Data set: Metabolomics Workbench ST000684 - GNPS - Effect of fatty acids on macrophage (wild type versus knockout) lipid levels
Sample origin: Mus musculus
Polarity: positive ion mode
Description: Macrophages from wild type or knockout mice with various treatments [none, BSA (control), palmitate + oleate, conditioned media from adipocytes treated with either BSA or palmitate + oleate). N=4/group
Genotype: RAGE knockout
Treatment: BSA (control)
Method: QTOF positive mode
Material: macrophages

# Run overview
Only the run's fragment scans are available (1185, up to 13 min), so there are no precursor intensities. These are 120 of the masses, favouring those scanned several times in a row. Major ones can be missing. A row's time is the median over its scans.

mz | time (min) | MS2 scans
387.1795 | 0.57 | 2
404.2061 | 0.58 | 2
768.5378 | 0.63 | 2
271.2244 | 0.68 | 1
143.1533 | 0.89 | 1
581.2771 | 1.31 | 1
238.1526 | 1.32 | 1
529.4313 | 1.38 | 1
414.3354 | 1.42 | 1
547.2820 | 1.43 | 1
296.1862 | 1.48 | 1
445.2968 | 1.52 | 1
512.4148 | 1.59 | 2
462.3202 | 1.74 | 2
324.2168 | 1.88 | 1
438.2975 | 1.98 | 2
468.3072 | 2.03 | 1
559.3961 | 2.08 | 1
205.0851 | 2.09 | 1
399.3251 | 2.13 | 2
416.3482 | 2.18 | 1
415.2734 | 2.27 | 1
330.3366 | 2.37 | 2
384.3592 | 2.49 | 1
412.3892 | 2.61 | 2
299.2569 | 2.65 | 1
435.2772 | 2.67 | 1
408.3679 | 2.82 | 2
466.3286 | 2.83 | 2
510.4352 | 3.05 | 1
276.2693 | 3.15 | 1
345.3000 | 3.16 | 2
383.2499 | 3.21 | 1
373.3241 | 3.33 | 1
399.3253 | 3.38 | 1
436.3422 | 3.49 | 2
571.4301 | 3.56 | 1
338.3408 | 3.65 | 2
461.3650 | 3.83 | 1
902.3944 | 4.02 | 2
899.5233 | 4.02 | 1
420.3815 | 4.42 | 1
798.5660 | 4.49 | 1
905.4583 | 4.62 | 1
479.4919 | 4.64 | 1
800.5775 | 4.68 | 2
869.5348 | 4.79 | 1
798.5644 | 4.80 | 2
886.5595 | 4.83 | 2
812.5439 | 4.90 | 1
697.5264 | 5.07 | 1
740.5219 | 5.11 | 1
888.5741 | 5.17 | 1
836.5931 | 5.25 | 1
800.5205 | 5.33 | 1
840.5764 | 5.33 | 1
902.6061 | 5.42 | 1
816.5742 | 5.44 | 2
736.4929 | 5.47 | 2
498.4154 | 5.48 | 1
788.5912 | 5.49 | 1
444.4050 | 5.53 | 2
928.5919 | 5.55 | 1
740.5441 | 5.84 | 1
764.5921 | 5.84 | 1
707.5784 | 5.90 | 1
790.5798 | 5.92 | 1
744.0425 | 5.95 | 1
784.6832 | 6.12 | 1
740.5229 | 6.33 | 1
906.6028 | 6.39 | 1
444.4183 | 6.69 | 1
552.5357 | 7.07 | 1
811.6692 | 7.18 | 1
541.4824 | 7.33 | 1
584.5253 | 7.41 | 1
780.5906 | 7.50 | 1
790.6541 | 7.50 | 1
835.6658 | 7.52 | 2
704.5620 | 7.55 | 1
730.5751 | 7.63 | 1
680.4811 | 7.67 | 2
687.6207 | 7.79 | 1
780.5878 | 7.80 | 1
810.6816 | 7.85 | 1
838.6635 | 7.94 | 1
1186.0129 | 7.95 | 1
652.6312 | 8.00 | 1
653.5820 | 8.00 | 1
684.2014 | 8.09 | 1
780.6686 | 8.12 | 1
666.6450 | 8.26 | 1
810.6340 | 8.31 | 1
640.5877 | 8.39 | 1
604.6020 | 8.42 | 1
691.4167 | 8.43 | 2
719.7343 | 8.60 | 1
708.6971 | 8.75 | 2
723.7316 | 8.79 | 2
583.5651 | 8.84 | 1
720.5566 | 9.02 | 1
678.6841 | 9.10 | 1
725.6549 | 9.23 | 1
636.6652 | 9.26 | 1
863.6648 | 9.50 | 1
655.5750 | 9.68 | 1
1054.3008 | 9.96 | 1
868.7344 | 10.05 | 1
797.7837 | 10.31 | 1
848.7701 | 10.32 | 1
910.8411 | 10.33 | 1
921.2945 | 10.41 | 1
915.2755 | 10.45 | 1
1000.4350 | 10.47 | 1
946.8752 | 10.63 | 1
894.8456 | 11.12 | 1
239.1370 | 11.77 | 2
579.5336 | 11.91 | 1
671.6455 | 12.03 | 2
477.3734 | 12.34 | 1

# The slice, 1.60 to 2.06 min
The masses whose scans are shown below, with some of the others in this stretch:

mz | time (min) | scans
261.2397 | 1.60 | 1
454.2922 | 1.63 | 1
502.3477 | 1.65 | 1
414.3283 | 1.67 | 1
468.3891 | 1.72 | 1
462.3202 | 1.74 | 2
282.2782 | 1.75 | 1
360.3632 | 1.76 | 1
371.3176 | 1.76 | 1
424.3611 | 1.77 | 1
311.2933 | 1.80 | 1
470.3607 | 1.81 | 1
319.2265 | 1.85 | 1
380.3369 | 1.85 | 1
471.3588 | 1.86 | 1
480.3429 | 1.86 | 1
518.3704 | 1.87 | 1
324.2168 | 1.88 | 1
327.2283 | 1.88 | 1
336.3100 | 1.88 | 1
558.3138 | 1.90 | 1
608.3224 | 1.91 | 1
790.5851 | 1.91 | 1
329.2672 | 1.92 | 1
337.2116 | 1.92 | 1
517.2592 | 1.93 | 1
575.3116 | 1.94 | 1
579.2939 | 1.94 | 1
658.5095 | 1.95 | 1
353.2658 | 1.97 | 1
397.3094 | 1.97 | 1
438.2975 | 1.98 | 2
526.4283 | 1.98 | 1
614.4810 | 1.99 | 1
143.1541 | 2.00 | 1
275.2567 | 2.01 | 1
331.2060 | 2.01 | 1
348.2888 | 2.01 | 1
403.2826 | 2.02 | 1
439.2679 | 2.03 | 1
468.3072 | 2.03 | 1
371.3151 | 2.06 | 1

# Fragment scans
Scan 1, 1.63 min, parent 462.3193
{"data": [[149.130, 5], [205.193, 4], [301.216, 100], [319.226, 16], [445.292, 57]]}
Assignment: Ion formula C27H44NO5+; adduct and structure open.
Annotated peaks:
301.216 = C20H29O2+
319.226 = C20H31O3+
445.292 = C27H41O5+ (loss of NH3)

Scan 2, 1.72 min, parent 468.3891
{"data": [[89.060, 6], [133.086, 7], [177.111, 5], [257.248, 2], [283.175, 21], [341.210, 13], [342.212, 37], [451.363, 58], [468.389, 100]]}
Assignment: Ion C24H54NO7+, likely [M+NH4]+ of C24H50O7; structure open.
Chance of each structure for C24H50O7 [M+NH4]+:
0.32 Hexaethylene glycol monododecyl ether, CCCCCCCCCCCCOCCOCCOCCOCCOCCOCCO
0.04 CCCCCCCCCCC(C)OCCOCCOCCOCCOCCOCCO (in silico)
0.03 CCCCCCCC(CCCC)OCCOCCOCCOCCOCCOCCO
0.61 other
Annotated peaks:
257.248 = C16H33O2+
283.175 = C12H27O7+
451.363 = C24H51O7+ (loss of NH3)
468.389 = C24H54NO7+ precursor

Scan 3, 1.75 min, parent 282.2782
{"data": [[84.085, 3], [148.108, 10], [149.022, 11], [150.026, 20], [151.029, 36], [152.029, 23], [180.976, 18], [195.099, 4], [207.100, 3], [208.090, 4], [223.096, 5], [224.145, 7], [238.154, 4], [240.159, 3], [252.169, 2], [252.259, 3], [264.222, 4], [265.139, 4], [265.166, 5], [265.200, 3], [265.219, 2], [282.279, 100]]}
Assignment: Tentative composition C18H36NO+. A better scan would help confirm this.

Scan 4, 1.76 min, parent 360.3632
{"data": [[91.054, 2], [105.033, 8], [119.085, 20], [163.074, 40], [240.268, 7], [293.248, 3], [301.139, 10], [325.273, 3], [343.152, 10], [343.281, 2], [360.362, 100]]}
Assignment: Tentative composition C25H46N+.

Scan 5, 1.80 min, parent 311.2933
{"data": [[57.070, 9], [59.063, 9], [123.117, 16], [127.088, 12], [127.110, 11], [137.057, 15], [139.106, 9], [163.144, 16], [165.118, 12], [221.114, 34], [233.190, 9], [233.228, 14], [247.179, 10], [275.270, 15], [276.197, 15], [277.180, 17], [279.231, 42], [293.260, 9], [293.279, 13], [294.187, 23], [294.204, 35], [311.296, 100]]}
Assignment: Tentative composition C20H39O2+. A better scan would help confirm this.

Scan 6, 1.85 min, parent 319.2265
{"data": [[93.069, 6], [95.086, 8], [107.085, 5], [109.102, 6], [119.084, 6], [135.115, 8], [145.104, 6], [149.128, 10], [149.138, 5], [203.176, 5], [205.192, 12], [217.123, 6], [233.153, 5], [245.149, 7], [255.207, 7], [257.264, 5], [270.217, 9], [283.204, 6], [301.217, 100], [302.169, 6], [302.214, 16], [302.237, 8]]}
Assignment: Formula candidates: C20H31O3+ 0.94. If right, neutral C20H30O3, [M+H]+. If C20H31O3+: fragment formulas: 301.217 C20H29O2+, 283.204 C20H27O+, 233.153 C15H21O2+, 217.123 C14H17O2+, 107.085 C8H11+, 95.086 C7H11+, 93.069 C7H9+. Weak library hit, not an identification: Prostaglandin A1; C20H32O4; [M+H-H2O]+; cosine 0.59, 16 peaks.

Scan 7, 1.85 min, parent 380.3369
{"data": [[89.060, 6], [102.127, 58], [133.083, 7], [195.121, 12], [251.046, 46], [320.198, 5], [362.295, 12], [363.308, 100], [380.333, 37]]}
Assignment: Ion formula C20H46NO5+; adduct and structure open.
Annotated peaks:
363.308 = C20H43O5+ (loss of NH3)
380.333 = C20H46NO5+ precursor

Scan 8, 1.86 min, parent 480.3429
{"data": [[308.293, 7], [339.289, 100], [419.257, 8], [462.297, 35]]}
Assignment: Tentative composition C24H51NO6P+.
Annotated peaks:
308.293 = C20H38NO+
339.289 = C21H39O3+

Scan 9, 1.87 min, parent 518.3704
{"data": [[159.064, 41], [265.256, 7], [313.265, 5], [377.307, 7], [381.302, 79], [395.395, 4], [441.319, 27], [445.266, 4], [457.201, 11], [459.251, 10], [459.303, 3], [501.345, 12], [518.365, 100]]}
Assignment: Tentative composition C27H52NO8+. A better scan would help confirm this.
Annotated peaks:
381.302 = C26H39NO+•
441.319 = C25H45O6+ (loss of C2H7NO2)
518.365 = C27H52NO8+ precursor

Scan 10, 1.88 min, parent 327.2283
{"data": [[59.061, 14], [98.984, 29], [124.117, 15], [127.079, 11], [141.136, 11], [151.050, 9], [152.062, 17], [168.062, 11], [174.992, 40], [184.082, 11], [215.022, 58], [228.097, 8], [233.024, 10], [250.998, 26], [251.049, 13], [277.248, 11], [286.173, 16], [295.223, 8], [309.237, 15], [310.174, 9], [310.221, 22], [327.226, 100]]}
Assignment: Tentative composition C20H32NaO2+. Another ion of the same compound would help confirm this.

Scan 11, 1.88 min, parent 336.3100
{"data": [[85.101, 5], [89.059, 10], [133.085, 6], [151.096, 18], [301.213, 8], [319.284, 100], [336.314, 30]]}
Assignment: Tentatively Triethylene Glycol Monododecyl Ether, CCCCCCCCCCCCOCCOCCOCCO or a related isomer (C18H38O4, [M+NH4]+).
Annotated peaks:
85.101 = C6H13+
151.096 = C6H15O4+
319.284 = C18H39O4+ (loss of NH3)
336.314 = C18H42NO4+ precursor

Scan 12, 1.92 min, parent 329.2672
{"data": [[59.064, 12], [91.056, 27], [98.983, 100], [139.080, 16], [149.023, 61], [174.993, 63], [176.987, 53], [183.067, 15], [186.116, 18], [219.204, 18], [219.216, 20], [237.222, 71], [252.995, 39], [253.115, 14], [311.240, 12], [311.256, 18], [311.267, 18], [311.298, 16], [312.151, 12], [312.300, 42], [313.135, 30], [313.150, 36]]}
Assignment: Ion formula C19H37O4+; adduct and structure open. A better scan would help confirm this.

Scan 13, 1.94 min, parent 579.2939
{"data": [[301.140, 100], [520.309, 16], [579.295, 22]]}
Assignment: Ion formula C32H44NaO8+; adduct and structure open. A better scan would help confirm this.
Annotated peaks:
301.140 = C16H22NaO4+
579.295 = C32H44NaO8+ precursor

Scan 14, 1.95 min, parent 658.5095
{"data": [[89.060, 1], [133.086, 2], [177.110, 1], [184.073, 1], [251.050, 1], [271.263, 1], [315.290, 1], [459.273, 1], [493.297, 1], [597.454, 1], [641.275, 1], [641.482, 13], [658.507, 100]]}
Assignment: Ion C33H72NO11+, likely [M+NH4]+ of C33H68O11; structure open. Class: Organooxygen compounds.
Chance of each structure for C33H68O11 [M+NH4]+:
0.38 C13-Alcohol-10-ethoxylate, CCCCCCCCCCCCCOCCOCCOCCOCCOCCOCCOCCOCCOCCOCCO
0.16 CC(C)CCCCCCCCCCOCCOCCOCCOCCOCCOCCOCCOCCOCCOCCO
0.46 other
Annotated peaks:
89.060 = C4H9O2+
133.086 = C6H13O3+
271.263 = C17H35O2+
315.290 = C19H39O3+
597.454 = C31H65O10+ (loss of C2H7NO)
641.482 = C33H69O11+ (loss of NH3)
658.507 = C33H72NO11+ precursor

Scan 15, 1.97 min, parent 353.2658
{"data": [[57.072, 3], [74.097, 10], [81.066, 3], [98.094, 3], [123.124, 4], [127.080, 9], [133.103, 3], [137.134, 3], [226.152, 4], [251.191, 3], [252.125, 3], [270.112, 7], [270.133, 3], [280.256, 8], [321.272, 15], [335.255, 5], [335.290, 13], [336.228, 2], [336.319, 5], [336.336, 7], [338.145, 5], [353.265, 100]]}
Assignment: Neutral losses: H2O to 335.255. Small ions: 74.097 C4H12N+. No formula scored well. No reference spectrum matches.

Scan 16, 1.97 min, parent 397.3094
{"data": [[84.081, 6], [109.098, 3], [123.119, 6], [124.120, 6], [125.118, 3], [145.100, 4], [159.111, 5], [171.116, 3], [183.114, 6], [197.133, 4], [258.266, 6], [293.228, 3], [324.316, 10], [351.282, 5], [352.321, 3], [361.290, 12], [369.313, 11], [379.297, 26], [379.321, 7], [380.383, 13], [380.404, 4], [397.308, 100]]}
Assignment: Neutral losses: CO to 369.313. Small ions: 171.116 C13H15+, 145.100 C11H13+, 84.081 C5H10N+. Commonly read as 84.081 (lysine or pipecolate immonium), though other structures fit. No formula scored well. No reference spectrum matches.

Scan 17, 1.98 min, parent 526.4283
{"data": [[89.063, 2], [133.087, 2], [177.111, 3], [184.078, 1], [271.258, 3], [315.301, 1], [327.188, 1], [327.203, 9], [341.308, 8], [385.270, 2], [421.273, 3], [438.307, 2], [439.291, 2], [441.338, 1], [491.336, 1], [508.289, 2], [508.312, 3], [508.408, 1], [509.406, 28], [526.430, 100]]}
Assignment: Tentative composition C27H60NO8+. A better scan would help confirm this.
Annotated peaks:
509.406 = C27H57O8+ (loss of NH3)
526.430 = C27H60NO8+ precursor

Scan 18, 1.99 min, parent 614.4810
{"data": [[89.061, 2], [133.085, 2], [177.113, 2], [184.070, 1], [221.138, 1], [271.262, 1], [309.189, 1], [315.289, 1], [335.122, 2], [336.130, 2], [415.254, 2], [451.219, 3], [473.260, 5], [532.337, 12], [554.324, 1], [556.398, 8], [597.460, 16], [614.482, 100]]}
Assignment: Ion C31H68NO10+, likely [M+NH4]+ of C31H64O10; structure open.

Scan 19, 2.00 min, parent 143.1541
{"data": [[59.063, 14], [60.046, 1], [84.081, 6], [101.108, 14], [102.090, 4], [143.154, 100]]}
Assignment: Ion C8H19N2+, likely [M+H]+ of C8H18N2; structure open. Class: Organonitrogen compounds.
Chance of each structure for C8H18N2 [M+H]+:
0.06 N,N'-di(propan-2-yl)ethene-1,2-diamine, CC(C)NC=CNC(C)C
0.06 N,N'-di(propan-2-yl)ethanimidamide, CC(=NC(C)C)NC(C)C
0.88 other
Annotated peaks:
84.081 = C5H10N+ (loss of C3H9N)
101.108 = C5H13N2+ (loss of C3H6)
143.154 = C8H19N2+ precursor

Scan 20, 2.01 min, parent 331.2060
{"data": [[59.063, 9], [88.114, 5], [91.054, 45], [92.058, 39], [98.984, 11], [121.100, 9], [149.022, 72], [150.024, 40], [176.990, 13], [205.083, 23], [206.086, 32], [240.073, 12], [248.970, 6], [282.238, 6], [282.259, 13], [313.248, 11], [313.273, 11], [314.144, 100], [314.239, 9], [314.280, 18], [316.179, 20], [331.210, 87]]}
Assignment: Small ions: 121.100 C9H13+, 91.054 C7H7+. Commonly read as 91.054 (benzyl or tropylium), though other structures fit. No formula scored well. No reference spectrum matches.

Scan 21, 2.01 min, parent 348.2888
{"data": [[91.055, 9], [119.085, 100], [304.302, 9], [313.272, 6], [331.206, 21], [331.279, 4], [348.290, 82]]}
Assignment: Small ions: 119.085 C9H11+, 91.055 C7H7+. Formula candidates: C22H38NO2+ 0.39. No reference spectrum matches.

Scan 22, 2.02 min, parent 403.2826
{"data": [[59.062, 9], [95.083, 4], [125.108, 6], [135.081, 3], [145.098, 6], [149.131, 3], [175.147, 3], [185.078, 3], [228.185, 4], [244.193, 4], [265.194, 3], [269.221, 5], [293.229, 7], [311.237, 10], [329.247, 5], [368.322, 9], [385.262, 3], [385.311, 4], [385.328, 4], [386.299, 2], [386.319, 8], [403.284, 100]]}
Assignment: Tentative composition C25H39O4+. A better scan would help confirm this.

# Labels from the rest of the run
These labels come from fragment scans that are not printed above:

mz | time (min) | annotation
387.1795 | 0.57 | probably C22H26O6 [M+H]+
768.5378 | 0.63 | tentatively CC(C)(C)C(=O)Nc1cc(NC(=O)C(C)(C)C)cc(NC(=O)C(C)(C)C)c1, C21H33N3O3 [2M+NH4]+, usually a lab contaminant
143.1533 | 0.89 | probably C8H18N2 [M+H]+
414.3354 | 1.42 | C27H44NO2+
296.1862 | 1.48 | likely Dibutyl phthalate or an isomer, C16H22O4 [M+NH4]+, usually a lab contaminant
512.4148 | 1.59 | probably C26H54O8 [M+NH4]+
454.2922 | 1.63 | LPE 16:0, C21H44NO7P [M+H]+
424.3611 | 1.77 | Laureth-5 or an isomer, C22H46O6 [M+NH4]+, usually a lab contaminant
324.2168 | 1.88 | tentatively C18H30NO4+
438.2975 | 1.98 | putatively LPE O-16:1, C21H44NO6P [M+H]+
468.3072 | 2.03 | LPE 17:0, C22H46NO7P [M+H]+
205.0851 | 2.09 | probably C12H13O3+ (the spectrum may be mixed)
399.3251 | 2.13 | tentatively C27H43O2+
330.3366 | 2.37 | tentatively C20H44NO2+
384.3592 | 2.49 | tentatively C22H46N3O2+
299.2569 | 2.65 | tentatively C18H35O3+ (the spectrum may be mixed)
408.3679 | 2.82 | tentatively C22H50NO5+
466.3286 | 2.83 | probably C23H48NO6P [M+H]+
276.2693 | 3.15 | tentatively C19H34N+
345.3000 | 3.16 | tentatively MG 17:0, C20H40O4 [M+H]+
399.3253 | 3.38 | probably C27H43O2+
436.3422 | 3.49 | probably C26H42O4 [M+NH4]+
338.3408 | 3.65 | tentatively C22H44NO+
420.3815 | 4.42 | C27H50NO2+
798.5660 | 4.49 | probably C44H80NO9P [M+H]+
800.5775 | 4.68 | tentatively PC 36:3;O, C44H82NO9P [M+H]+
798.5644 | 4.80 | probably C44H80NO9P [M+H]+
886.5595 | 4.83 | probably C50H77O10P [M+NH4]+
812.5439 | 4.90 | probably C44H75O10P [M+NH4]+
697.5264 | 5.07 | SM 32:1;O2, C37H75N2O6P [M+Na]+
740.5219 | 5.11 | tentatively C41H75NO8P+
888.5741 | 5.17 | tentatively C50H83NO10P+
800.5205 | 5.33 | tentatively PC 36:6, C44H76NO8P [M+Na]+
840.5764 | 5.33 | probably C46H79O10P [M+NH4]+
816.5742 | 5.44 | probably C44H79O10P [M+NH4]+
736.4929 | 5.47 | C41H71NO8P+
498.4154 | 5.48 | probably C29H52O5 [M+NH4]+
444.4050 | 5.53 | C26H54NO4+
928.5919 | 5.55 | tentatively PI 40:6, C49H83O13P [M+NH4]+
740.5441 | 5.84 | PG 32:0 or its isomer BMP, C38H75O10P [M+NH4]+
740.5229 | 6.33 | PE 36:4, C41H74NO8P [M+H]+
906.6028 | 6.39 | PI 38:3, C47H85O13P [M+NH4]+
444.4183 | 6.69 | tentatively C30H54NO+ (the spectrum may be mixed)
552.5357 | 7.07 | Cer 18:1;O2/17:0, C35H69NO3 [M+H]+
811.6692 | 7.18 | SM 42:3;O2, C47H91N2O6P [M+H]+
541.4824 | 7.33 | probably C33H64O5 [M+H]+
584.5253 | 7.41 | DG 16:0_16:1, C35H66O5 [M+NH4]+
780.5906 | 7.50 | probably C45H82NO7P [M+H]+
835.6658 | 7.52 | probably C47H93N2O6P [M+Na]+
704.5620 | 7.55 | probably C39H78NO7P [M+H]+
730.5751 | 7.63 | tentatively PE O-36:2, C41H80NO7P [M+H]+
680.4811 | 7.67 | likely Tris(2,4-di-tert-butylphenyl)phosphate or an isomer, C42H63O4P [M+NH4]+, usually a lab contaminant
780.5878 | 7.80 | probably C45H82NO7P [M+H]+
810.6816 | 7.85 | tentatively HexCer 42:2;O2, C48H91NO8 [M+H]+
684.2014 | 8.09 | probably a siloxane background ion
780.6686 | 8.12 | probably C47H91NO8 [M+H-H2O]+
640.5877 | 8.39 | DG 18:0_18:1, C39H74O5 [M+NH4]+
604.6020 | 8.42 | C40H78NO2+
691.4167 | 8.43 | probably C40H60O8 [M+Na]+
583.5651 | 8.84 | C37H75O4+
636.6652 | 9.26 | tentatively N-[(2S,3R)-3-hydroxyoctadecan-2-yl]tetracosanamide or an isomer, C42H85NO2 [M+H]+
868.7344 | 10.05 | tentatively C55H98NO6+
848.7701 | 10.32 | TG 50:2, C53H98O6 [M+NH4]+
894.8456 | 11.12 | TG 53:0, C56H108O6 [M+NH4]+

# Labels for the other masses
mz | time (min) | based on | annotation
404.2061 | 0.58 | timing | probably [M+NH4]+ of the molecule that gives 387.1795 (C22H26O6)
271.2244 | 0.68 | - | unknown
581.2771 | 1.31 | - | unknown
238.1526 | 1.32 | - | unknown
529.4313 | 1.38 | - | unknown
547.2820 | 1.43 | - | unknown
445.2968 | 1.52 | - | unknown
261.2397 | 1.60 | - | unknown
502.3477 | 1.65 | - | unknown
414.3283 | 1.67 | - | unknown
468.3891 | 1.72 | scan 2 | probably C24H50O7 [M+NH4]+
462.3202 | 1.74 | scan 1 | C27H44NO5+
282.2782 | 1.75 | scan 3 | tentatively C18H36NO+
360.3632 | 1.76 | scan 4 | tentatively C25H46N+
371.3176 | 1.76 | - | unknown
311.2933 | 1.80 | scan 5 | tentatively C20H39O2+
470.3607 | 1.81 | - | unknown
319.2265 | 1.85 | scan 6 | unknown
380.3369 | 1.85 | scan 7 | C20H46NO5+
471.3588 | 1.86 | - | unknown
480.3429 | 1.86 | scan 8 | tentatively C24H51NO6P+
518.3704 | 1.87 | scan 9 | tentatively C27H52NO8+
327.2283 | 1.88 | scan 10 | tentatively C20H32NaO2+
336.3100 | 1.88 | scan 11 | tentatively Triethylene Glycol Monododecyl Ether or an isomer, C18H38O4 [M+NH4]+, usually a lab contaminant
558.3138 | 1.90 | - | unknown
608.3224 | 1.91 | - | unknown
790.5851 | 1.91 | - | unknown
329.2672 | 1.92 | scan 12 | probably C19H37O4+
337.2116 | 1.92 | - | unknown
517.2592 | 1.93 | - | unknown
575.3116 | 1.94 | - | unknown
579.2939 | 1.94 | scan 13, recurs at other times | probably C32H44NaO8+ (perhaps background, or a peak's tail)
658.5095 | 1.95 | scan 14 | probably C33H68O11 [M+NH4]+
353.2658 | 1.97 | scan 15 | unknown
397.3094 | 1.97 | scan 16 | unknown
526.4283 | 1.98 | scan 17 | tentatively C27H60NO8+
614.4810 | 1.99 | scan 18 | probably C31H64O10 [M+NH4]+
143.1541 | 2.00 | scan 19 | probably C8H18N2 [M+H]+
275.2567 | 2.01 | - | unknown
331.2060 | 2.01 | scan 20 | unknown
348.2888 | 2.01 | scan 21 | unknown
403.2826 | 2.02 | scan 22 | tentatively C25H39O4+
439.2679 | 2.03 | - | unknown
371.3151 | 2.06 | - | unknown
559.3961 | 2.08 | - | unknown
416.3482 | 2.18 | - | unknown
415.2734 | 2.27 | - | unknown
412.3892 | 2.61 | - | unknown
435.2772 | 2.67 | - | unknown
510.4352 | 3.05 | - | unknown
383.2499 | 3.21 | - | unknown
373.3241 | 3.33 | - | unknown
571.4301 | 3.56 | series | likely an ethoxylated polymer, one of a series 44.026 Da apart in neutral mass
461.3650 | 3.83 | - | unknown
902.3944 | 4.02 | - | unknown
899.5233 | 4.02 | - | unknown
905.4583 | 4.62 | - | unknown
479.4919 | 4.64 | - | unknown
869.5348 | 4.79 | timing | probably [M+H]+ of the molecule that gives 886.5595 (C50H77O10P)
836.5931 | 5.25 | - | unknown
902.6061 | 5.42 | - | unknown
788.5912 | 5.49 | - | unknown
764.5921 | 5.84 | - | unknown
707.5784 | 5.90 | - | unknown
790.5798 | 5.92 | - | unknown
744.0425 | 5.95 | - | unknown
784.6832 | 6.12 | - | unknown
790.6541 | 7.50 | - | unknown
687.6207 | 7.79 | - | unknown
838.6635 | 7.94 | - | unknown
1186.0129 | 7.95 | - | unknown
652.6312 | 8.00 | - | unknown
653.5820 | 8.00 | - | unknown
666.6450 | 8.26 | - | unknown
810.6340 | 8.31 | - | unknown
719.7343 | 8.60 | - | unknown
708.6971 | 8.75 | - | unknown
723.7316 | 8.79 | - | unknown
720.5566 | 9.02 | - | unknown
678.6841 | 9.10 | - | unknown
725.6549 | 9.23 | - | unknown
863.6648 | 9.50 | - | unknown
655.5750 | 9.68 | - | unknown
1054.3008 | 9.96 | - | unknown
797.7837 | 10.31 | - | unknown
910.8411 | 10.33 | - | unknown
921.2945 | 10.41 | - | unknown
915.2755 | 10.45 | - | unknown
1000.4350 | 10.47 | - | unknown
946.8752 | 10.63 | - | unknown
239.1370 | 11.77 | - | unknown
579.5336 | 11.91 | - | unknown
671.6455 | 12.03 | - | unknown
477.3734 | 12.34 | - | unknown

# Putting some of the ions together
- At 0.57 min, 2 masses probably come from one molecule, C22H26O6: 387.1795 [M+H]+ and 404.2061 [M+NH4]+.
- At 4.83 min, 2 masses probably come from one molecule, C50H77O10P: 886.5595 [M+NH4]+ and 869.5348 [M+H]+.